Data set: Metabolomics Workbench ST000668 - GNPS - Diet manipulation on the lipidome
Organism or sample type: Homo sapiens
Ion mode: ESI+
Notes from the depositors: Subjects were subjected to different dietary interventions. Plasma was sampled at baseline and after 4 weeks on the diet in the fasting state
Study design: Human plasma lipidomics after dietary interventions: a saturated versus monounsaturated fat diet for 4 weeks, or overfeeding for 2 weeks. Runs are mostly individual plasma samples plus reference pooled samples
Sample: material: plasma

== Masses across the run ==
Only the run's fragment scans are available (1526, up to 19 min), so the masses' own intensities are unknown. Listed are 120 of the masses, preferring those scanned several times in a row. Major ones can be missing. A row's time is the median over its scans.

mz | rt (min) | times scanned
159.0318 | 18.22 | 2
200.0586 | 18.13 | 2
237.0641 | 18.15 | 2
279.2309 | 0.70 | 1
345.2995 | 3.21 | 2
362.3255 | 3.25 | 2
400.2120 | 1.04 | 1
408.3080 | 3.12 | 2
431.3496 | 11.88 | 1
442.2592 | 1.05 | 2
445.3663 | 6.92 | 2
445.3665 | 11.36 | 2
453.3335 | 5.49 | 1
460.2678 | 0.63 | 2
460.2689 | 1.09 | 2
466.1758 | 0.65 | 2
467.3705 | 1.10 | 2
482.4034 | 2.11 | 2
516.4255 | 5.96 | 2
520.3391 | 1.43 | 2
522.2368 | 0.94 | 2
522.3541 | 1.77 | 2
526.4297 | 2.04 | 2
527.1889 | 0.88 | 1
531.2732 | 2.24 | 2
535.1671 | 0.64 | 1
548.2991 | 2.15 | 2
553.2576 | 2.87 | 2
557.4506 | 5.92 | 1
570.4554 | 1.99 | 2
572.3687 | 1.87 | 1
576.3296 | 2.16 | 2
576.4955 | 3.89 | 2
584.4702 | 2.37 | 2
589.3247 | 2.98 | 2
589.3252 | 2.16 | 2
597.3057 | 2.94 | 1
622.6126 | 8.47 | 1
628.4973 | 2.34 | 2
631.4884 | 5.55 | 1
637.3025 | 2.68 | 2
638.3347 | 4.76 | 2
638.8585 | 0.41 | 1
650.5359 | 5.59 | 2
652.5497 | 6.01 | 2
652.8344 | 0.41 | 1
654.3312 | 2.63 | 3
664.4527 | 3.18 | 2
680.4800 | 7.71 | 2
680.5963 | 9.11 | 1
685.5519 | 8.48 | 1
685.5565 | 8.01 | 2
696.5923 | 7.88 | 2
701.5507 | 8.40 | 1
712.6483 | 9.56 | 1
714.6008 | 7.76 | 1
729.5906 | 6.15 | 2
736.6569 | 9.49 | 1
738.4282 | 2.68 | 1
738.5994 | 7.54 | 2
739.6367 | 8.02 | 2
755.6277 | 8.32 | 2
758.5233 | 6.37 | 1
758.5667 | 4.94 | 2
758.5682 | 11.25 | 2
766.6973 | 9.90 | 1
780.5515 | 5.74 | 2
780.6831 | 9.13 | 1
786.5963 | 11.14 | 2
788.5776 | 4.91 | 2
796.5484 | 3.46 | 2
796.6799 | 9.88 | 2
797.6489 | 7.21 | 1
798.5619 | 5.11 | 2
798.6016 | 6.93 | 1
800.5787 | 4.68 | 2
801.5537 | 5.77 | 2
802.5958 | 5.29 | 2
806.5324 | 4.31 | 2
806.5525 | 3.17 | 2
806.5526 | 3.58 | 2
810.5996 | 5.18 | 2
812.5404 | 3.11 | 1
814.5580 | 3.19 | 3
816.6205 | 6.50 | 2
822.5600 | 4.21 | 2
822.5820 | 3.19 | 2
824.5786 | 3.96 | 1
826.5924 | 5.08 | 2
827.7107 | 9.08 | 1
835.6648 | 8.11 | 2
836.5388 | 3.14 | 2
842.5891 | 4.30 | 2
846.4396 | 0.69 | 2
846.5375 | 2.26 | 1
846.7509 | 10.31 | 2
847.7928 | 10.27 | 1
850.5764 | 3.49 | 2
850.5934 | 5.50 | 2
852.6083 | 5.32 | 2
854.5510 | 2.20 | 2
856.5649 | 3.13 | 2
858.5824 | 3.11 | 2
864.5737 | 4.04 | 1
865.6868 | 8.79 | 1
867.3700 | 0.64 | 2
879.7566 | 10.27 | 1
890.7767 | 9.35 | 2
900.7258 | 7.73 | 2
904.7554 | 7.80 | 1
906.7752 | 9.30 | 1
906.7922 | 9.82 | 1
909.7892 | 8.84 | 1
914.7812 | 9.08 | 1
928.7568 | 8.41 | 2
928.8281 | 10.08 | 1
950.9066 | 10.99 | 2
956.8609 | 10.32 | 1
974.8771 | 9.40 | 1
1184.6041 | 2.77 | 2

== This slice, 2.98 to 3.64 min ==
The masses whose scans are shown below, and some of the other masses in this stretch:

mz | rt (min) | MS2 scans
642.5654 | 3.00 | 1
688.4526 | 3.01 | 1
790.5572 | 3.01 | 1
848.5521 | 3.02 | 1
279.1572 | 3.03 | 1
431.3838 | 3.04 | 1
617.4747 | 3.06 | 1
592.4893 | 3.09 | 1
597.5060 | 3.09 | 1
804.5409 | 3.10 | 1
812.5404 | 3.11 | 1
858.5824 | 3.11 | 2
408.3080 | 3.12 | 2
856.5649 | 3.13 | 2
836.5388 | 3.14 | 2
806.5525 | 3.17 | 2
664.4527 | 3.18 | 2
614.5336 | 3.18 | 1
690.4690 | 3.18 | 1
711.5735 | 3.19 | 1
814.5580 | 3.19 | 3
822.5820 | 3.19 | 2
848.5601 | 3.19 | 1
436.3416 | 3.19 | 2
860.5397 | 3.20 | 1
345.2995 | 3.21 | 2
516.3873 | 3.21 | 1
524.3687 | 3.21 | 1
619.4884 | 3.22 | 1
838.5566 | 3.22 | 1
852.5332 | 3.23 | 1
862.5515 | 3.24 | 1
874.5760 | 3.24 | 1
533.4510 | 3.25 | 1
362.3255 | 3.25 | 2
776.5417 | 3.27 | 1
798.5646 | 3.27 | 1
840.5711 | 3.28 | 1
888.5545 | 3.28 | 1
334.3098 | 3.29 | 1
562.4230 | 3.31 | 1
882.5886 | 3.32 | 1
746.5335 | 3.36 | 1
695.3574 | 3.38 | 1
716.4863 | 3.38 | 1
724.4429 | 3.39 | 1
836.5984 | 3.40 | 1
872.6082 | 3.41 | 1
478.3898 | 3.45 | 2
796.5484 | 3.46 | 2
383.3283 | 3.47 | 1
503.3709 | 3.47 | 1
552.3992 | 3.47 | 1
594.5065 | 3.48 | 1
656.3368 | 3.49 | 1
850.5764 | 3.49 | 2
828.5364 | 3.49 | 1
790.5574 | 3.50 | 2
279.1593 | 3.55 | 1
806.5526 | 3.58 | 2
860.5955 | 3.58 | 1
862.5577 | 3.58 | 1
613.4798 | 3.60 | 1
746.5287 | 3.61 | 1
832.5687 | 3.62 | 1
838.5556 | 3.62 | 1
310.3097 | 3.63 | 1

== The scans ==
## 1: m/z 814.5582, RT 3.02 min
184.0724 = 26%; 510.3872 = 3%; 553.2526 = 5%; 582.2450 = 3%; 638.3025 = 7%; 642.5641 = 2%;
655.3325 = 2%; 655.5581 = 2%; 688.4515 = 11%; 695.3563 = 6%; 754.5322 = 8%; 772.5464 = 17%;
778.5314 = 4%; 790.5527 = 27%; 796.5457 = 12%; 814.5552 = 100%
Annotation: Best ion formula, uncertain: C44H81NO10P+. Estimated probability 0.81. Class: Glycerophospholipids.
Annotated peaks:
m/z 184.0724 C5H15NO4P+
m/z 510.3872 C30H54O6+•
m/z 642.5641 C38H76NO6+ loss of C6H5O4P
m/z 688.4515 C36H67NO9P+ loss of C8H14O
m/z 754.5322 C42H77NO8P+ loss of C2H4O2
m/z 772.5464 C42H79NO9P+ loss of C2H2O
m/z 778.5314 C44H77NO8P+ loss of 2 H2O
m/z 796.5457 C44H79NO9P+ loss of H2O
m/z 814.5552 precursor

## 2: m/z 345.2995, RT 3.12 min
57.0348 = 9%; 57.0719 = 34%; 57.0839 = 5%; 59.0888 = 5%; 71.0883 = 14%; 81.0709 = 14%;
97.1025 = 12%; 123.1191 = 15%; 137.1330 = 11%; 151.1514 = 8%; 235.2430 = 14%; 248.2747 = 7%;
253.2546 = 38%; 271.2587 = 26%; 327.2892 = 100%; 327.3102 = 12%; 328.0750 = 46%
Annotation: Ion formula C20H41O4+; adduct and structure open. This scan alone may not settle the call.

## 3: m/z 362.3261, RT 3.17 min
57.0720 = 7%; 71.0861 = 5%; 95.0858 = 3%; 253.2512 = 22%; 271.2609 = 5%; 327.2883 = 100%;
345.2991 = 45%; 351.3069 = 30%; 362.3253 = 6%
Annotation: Probably MG 17:0, C20H40O4, as [M+NH4]+. Estimated probability 0.82.
Annotated peaks:
m/z 71.0861 C5H11+
m/z 253.2512 C17H33O+
m/z 271.2609 C17H35O2+ loss of C3H9NO2
m/z 327.2883 C20H39O3+ loss of H2O + NH3
m/z 345.2991 C20H41O4+ loss of NH3
m/z 362.3253 precursor

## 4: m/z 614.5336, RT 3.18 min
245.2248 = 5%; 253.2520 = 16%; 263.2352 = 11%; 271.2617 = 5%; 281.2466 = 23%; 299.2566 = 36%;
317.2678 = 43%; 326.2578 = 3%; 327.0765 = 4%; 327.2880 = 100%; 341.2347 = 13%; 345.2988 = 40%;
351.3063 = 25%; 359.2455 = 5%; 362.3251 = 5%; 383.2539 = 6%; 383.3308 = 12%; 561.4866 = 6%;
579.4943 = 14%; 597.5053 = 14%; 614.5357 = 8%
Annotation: Best ion formula, uncertain: C36H72NO6+. Estimated probability 0.83.
Annotated peaks:
m/z 245.2248 C18H29+
m/z 253.2520 C17H33O+
m/z 263.2352 C18H31O+
m/z 271.2617 C17H35O2+
m/z 281.2466 C18H33O2+
m/z 299.2566 C18H35O3+
m/z 317.2678 C18H37O4+
m/z 327.2880 C20H39O3+
m/z 345.2988 C20H41O4+
m/z 362.3251 C20H44NO4+
m/z 561.4866 C36H65O4+ loss of 2 H2O + NH3
m/z 579.4943 C36H67O5+ loss of H2O + NH3
m/z 597.5053 C36H69O6+ loss of NH3
m/z 614.5357 precursor

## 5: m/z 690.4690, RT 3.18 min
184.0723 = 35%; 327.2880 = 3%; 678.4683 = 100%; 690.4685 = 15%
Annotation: Best ion formula, uncertain: C36H69NO9P+. Estimated probability 0.72.
Annotated peaks:
m/z 184.0723 C5H15NO4P+
m/z 690.4685 precursor

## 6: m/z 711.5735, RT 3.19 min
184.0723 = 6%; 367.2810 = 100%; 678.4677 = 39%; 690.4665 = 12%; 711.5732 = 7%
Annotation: Appears at about the same time as scan 3, and together they fit one molecule, C20H40O4, as [M+NH4]+ there and [2M+Na]+ here. Probably MG 17:0, C20H40O4, as [2M+Na]+. This ion alone may not settle the call. Estimated probability 0.77.
Annotated peaks:
m/z 367.2810 C20H40NaO4+
m/z 711.5732 precursor

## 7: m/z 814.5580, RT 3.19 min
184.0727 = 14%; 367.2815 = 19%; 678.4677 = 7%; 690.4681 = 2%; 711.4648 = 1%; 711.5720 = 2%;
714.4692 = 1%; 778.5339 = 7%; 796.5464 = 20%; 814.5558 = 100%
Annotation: Best ion formula, uncertain: C44H81NO10P+. Estimated probability 0.69.
Annotated peaks:
m/z 184.0727 C5H15NO4P+
m/z 367.2815 C22H39O4+
m/z 690.4681 C36H69NO9P+ loss of C8H12O
m/z 714.4692 C38H69NO9P+ loss of C6H12O
m/z 778.5339 C44H77NO8P+ loss of 2 H2O
m/z 796.5464 C44H79NO9P+ loss of H2O
m/z 814.5558 precursor

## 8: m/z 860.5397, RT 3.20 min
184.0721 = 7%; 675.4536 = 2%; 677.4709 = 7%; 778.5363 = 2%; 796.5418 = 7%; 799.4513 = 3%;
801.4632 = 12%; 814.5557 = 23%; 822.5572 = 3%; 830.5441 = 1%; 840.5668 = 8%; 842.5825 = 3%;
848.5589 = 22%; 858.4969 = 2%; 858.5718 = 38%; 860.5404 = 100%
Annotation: Best ion formula, uncertain: C46H80NNaO10P+.

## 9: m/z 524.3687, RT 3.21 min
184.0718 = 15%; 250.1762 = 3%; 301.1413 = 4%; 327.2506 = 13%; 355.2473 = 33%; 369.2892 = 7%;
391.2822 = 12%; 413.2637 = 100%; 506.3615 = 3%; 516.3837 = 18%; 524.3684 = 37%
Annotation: Candidate ion formulas, none certain: C26H55NO7P+, score 0.75. Under C26H55NO7P+: assigned product ions: 413.2637 C19H42O7P+, 391.2822 C24H39O4+, 327.2506 C19H35O4+, 301.1413 C11H26O7P+, 184.0718 C5H15NO4P+.

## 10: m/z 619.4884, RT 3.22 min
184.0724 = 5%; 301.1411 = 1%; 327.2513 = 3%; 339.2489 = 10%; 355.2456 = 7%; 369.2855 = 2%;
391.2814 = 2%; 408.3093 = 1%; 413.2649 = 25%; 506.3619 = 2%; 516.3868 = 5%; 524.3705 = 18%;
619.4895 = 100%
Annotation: Best ion formula, uncertain: C36H68NaO6+. This ion alone may not settle the call.

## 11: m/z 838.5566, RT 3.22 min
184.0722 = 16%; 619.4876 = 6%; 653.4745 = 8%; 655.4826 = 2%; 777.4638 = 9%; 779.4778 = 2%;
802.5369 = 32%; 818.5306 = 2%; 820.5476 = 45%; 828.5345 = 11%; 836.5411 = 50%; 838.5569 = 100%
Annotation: Neutral losses: H2O to 820.5476, 2 H2O to 802.5369.

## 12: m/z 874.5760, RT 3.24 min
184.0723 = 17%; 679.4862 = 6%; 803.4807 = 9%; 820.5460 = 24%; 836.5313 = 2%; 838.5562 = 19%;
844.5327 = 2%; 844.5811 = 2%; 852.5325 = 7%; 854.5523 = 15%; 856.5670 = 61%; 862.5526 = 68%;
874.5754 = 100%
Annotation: Neutral losses: H2O to 856.5670, 2 H2O to 838.5562, 3 H2O to 820.5460.

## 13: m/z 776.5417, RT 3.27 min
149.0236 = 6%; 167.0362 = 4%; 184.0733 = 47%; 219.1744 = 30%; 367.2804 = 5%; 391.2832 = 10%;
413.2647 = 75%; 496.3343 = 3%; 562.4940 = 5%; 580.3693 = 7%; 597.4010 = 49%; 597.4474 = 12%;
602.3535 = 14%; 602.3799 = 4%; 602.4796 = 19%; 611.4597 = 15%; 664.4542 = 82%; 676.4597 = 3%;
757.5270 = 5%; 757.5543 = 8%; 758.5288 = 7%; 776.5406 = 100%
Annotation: Probably PS 35:1, C41H78NO10P, as [M+H]+. Estimated probability 0.75.
Annotated peaks:
m/z 149.0236 C8H5O3+
m/z 184.0733 C5H15NO4P+
m/z 219.1744 C15H23O+
m/z 391.2832 C24H39O4+
m/z 413.2647 C19H42O7P+
m/z 602.3535 C31H55O9P+•
m/z 602.3799 C31H57NO8P+ loss of C10H22O2
m/z 602.4796 C38H67O3P+•
m/z 664.4542 C34H67NO9P+ loss of C7H12O
m/z 758.5288 C41H77NO9P+ loss of H2O
m/z 776.5406 precursor

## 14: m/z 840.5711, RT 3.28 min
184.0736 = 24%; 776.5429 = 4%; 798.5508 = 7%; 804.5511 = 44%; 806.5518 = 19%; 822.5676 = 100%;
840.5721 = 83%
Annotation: Best ion formula, uncertain: C46H83NO10P+. This ion alone may not settle the call. Estimated probability 0.67.
Annotated peaks:
m/z 184.0736 C5H15NO4P+
m/z 804.5511 C46H79NO8P+ loss of 2 H2O
m/z 822.5676 C46H81NO9P+ loss of H2O
m/z 840.5721 precursor

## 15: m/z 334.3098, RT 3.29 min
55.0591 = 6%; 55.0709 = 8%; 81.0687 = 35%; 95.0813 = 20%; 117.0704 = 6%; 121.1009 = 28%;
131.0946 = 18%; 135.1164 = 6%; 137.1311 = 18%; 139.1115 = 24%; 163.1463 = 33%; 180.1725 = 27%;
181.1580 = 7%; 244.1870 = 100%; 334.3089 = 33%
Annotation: Best ion formula, uncertain: C22H40NO+. Much of the strong signal is not assigned to this ion.

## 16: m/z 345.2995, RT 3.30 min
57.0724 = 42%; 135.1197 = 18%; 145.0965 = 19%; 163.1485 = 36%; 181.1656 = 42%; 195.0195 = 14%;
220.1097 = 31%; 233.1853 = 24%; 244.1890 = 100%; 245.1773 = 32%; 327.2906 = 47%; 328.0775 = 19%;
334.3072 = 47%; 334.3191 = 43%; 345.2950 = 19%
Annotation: Elutes with scan 3, and the two masses fit one molecule, C20H40O4, as [M+NH4]+ there and [M+H]+ here. That would make the ion C20H41O4+.

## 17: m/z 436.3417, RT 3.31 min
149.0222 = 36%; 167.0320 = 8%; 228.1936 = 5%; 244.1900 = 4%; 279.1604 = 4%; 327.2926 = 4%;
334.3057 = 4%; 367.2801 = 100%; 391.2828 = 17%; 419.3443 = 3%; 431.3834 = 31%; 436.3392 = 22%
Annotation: Ion formula C26H46NO4+; adduct and structure open. This scan alone may not settle the call. Much of the strong signal is not assigned to this ion.

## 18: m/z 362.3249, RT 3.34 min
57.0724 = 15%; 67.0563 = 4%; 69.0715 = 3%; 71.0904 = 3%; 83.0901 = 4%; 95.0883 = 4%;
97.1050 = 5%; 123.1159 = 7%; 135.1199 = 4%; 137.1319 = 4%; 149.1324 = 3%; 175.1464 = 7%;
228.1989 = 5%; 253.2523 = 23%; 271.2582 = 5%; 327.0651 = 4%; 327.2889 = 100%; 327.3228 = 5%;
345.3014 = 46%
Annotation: Best ion formula, uncertain: C20H44NO4+. This ion alone may not settle the call. Estimated probability 0.87.
Annotated peaks:
m/z 123.1159 C9H15+
m/z 253.2523 C17H33O+
m/z 327.2889 C20H39O3+ loss of H2O + NH3
m/z 345.3014 C20H41O4+ loss of NH3

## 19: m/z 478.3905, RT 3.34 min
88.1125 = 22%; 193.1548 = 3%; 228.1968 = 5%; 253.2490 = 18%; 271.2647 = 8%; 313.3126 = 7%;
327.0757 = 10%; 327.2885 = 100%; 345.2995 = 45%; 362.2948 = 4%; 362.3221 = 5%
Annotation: Small ions: 88.1125 C5H14N+. Candidate ion formulas, none certain: C29H52NO4+, score 0.24.

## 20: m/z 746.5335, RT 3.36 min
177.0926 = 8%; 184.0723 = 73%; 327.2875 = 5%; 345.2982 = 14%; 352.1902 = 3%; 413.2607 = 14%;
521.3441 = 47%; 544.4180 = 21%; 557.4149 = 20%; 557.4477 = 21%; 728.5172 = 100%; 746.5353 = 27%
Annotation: A weak lead: PC 32:2;O, C40H76NO9P, [M+H]+. Estimated probability 0.51.
Annotated peaks:
m/z 184.0723 C5H15NO4P+
m/z 327.2875 C20H39O3+
m/z 345.2982 C20H41O4+
m/z 557.4149 C28H62O8P+ loss of C12H15NO
m/z 728.5172 C40H75NO8P+ loss of H2O
m/z 746.5353 precursor

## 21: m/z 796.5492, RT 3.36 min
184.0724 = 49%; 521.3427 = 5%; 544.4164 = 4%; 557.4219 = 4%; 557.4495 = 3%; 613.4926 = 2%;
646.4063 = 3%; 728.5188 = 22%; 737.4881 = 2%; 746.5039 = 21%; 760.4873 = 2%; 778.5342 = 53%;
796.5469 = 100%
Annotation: C44H79NO9P+; most likely C44H78NO9P as [M+H]+. No structure assigned. Estimated probability 0.76. Class: Glycerophospholipids.
Annotated peaks:
m/z 184.0724 C5H15NO4P+
m/z 557.4219 C35H57O5+
m/z 646.4063 C33H61NO9P+ loss of C11H18
m/z 728.5188 C40H75NO8P+ loss of C4H4O
m/z 778.5342 C44H77NO8P+ loss of H2O
m/z 796.5469 precursor

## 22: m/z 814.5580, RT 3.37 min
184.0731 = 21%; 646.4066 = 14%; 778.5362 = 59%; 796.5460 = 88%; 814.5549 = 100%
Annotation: A weak lead: PC O-36:5;O3, C44H80NO10P, [M+H]+. Estimated probability 0.58.
Annotated peaks:
m/z 184.0731 C5H15NO4P+
m/z 646.4066 C33H61NO9P+ loss of C11H20O
m/z 778.5362 C44H77NO8P+ loss of 2 H2O
m/z 796.5460 C44H79NO9P+ loss of H2O
m/z 814.5549 precursor

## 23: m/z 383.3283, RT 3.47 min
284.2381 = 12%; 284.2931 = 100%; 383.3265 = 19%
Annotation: Candidate ion formulas, none certain: C22H43N2O3+, score 0.40.

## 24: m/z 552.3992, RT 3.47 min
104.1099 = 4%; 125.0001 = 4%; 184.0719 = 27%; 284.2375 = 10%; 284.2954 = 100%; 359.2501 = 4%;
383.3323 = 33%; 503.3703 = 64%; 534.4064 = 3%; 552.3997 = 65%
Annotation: A weak lead: LPC 20:0 or its isomer PC O-20:0, C28H58NO7P, [M+H]+. This scan alone may not settle the call. Estimated probability 0.59.
Annotated peaks:
m/z 184.0719 C5H15NO4P+
m/z 284.2375 C20H30N+
m/z 284.2954 C18H38NO+
m/z 383.3323 C27H43O+
m/z 552.3997 precursor

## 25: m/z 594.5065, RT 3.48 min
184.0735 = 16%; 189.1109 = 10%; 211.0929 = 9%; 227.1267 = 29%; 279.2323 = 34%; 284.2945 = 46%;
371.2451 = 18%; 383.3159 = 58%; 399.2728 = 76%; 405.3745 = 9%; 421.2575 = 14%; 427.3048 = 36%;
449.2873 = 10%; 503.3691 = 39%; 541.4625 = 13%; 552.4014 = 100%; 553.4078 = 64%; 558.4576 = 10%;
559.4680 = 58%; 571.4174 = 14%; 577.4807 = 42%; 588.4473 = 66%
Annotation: Best ion formula, uncertain: C36H68NO5+.

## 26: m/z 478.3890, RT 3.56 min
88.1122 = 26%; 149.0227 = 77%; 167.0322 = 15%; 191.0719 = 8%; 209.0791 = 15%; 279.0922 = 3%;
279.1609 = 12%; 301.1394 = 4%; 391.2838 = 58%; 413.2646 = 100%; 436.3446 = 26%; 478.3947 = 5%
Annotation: Best ion formula, uncertain: C29H52NO4+. This scan alone may not settle the call. Estimated probability 0.81.
Annotated peaks:
m/z 88.1122 C5H14N+
m/z 149.0227 C8H5O3+
m/z 209.0791 C11H13O4+
m/z 391.2838 C24H39O4+ loss of C5H13N

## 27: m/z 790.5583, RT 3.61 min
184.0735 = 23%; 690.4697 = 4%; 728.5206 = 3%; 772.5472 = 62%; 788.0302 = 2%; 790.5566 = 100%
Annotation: Best ion formula, uncertain: C42H81NO10P+. Estimated probability 0.90.
Annotated peaks:
m/z 184.0735 C5H15NO4P+
m/z 690.4697 C36H69NO9P+ loss of C6H12O
m/z 728.5206 C40H75NO8P+ loss of C2H6O2
m/z 772.5472 C42H79NO9P+ loss of H2O
m/z 790.5566 precursor

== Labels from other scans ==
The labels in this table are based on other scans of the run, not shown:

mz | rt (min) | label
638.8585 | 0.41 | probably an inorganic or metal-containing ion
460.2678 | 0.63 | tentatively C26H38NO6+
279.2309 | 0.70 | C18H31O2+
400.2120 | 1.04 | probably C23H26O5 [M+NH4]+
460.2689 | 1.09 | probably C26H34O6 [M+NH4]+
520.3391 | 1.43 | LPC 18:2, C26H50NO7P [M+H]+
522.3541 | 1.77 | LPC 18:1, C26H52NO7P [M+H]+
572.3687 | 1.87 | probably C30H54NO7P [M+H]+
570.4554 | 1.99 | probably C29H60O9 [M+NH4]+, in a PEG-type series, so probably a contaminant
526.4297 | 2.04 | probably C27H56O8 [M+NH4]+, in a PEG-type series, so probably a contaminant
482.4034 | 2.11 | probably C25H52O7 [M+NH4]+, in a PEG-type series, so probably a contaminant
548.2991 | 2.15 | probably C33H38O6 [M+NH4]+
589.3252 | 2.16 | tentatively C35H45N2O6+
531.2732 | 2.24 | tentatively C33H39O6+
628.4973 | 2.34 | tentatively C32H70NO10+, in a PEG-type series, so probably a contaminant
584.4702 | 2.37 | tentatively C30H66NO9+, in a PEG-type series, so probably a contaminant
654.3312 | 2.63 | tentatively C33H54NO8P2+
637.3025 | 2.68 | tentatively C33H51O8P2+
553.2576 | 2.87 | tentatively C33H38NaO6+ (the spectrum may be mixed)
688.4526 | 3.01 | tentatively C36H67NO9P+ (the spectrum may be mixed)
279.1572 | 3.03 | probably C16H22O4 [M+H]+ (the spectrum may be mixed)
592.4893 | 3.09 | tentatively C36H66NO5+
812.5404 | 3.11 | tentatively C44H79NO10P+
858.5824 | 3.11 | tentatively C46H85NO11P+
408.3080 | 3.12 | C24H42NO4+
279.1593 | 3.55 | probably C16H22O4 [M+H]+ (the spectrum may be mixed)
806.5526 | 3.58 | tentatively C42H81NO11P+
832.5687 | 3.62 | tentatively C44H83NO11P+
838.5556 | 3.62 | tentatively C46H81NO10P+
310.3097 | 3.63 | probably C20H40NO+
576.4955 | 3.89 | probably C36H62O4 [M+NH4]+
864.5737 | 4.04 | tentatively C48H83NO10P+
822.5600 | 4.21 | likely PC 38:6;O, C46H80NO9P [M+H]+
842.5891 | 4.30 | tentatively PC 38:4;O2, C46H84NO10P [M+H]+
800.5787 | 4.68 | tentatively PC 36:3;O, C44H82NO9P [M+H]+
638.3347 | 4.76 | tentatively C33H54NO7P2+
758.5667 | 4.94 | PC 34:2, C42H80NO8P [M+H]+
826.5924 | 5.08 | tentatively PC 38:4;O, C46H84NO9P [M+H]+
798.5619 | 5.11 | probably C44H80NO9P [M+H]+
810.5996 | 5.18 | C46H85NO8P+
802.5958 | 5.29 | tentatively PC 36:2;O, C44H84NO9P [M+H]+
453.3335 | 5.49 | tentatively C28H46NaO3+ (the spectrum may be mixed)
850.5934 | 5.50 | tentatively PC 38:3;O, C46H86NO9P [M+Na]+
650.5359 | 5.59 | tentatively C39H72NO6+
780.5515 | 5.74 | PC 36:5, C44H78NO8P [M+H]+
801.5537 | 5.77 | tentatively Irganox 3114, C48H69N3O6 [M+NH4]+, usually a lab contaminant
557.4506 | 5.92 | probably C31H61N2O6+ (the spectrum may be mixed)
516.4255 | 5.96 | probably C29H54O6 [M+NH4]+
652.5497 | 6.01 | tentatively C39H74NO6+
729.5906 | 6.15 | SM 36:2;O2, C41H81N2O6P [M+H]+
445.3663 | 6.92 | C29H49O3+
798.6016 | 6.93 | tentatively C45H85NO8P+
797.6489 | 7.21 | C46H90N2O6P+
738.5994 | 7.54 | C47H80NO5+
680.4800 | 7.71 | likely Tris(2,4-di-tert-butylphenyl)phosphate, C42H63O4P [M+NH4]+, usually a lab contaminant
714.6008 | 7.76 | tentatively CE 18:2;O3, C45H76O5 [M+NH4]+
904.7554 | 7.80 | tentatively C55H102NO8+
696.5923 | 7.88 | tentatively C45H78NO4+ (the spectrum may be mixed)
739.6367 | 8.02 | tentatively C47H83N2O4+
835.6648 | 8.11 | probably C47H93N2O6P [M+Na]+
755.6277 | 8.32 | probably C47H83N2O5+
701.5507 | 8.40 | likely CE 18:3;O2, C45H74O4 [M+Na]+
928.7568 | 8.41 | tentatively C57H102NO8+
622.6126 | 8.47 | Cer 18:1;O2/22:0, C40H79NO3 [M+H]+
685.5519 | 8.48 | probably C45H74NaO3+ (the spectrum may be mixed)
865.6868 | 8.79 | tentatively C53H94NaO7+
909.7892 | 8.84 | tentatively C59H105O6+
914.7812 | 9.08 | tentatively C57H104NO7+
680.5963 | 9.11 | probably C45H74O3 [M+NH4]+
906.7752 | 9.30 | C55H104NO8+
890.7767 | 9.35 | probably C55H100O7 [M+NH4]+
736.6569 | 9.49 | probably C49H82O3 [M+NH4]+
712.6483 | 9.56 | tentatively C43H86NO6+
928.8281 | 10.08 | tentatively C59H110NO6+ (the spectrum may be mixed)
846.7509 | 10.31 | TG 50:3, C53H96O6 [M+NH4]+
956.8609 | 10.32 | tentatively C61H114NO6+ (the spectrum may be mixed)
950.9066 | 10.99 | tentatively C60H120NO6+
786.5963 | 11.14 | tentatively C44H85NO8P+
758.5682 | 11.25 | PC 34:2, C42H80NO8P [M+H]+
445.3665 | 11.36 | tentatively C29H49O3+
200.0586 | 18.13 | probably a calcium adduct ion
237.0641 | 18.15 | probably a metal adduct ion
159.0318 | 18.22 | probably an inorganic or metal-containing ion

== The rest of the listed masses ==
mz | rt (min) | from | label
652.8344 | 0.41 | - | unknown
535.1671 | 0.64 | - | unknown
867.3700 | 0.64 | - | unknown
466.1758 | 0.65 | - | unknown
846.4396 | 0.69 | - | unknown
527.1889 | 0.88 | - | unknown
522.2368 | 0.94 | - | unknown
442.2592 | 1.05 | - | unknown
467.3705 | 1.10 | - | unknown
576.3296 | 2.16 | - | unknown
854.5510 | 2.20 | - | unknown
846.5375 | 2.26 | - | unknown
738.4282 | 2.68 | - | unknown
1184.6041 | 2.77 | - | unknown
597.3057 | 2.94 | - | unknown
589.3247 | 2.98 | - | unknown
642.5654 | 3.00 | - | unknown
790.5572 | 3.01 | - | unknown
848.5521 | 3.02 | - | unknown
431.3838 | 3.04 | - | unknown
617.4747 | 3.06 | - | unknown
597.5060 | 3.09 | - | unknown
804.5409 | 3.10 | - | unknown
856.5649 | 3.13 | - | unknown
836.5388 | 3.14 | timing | probably [M+Na]+ of the molecule that gives 814.5580 (tentatively PC O-36:5;O3)
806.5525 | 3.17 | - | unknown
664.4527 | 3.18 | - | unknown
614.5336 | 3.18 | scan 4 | tentatively C36H72NO6+
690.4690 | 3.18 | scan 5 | tentatively C36H69NO9P+
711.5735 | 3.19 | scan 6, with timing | probably [2M+Na]+ of the molecule that gives 362.3255 (likely MG 17:0)
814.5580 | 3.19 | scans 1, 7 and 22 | tentatively PC O-36:5;O3, C44H80NO10P [M+H]+
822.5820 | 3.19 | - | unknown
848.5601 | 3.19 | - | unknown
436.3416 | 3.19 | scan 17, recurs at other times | probably C26H46NO4+ (the spectrum may be mixed) (perhaps background, or a peak's tail)
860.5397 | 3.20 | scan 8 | tentatively C46H80NNaO10P+
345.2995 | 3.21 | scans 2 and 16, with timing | probably [M+H]+ of the molecule that gives 362.3255 (likely MG 17:0)
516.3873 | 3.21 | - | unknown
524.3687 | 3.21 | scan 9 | unknown
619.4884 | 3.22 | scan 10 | tentatively C36H68NaO6+
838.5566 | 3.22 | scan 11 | unknown
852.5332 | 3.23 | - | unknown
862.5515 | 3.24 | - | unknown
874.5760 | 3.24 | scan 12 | unknown
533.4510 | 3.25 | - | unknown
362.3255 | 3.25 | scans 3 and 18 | likely MG 17:0, C20H40O4 [M+NH4]+
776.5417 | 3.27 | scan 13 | likely PS 35:1, C41H78NO10P [M+H]+
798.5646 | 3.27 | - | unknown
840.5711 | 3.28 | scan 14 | tentatively C46H83NO10P+
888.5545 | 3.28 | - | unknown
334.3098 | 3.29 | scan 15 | tentatively C22H40NO+ (the spectrum may be mixed)
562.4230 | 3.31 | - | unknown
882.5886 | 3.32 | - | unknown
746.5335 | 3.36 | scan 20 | tentatively PC 32:2;O, C40H76NO9P [M+H]+
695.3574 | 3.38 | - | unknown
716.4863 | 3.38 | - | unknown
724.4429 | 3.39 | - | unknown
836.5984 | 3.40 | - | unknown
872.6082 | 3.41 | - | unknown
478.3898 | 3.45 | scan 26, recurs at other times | tentatively C29H52NO4+ (perhaps background, or a peak's tail)
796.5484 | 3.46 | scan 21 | probably C44H78NO9P [M+H]+
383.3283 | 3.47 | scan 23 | unknown
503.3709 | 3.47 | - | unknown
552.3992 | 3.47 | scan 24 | tentatively LPC 20:0 or its isomer PC O-20:0, C28H58NO7P [M+H]+, often an added standard
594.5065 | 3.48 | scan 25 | tentatively C36H68NO5+
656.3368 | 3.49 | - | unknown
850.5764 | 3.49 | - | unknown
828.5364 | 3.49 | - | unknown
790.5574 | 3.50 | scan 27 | tentatively C42H81NO10P+
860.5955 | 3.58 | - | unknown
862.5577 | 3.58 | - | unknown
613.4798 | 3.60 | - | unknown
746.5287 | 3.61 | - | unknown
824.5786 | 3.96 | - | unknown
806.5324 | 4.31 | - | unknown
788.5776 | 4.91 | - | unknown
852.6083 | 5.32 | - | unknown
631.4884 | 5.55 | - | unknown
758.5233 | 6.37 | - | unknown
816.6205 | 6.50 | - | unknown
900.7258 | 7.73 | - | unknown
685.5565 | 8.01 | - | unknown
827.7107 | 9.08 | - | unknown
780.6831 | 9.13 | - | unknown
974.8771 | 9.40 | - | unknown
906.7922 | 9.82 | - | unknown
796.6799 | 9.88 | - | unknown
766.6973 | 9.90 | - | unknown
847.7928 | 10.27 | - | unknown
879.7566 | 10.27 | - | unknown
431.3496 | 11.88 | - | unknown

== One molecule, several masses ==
- At 3.19 min, 2 masses probably come from one molecule, tentatively PC O-36:5;O3 (C44H80NO10P): 814.5580 [M+H]+ and 836.5388 [M+Na]+.
- At 3.25 min, 3 masses probably come from one molecule, likely MG 17:0 (C20H40O4): 362.3255 [M+NH4]+, 345.2995 [M+H]+ and 711.5735 [2M+Na]+.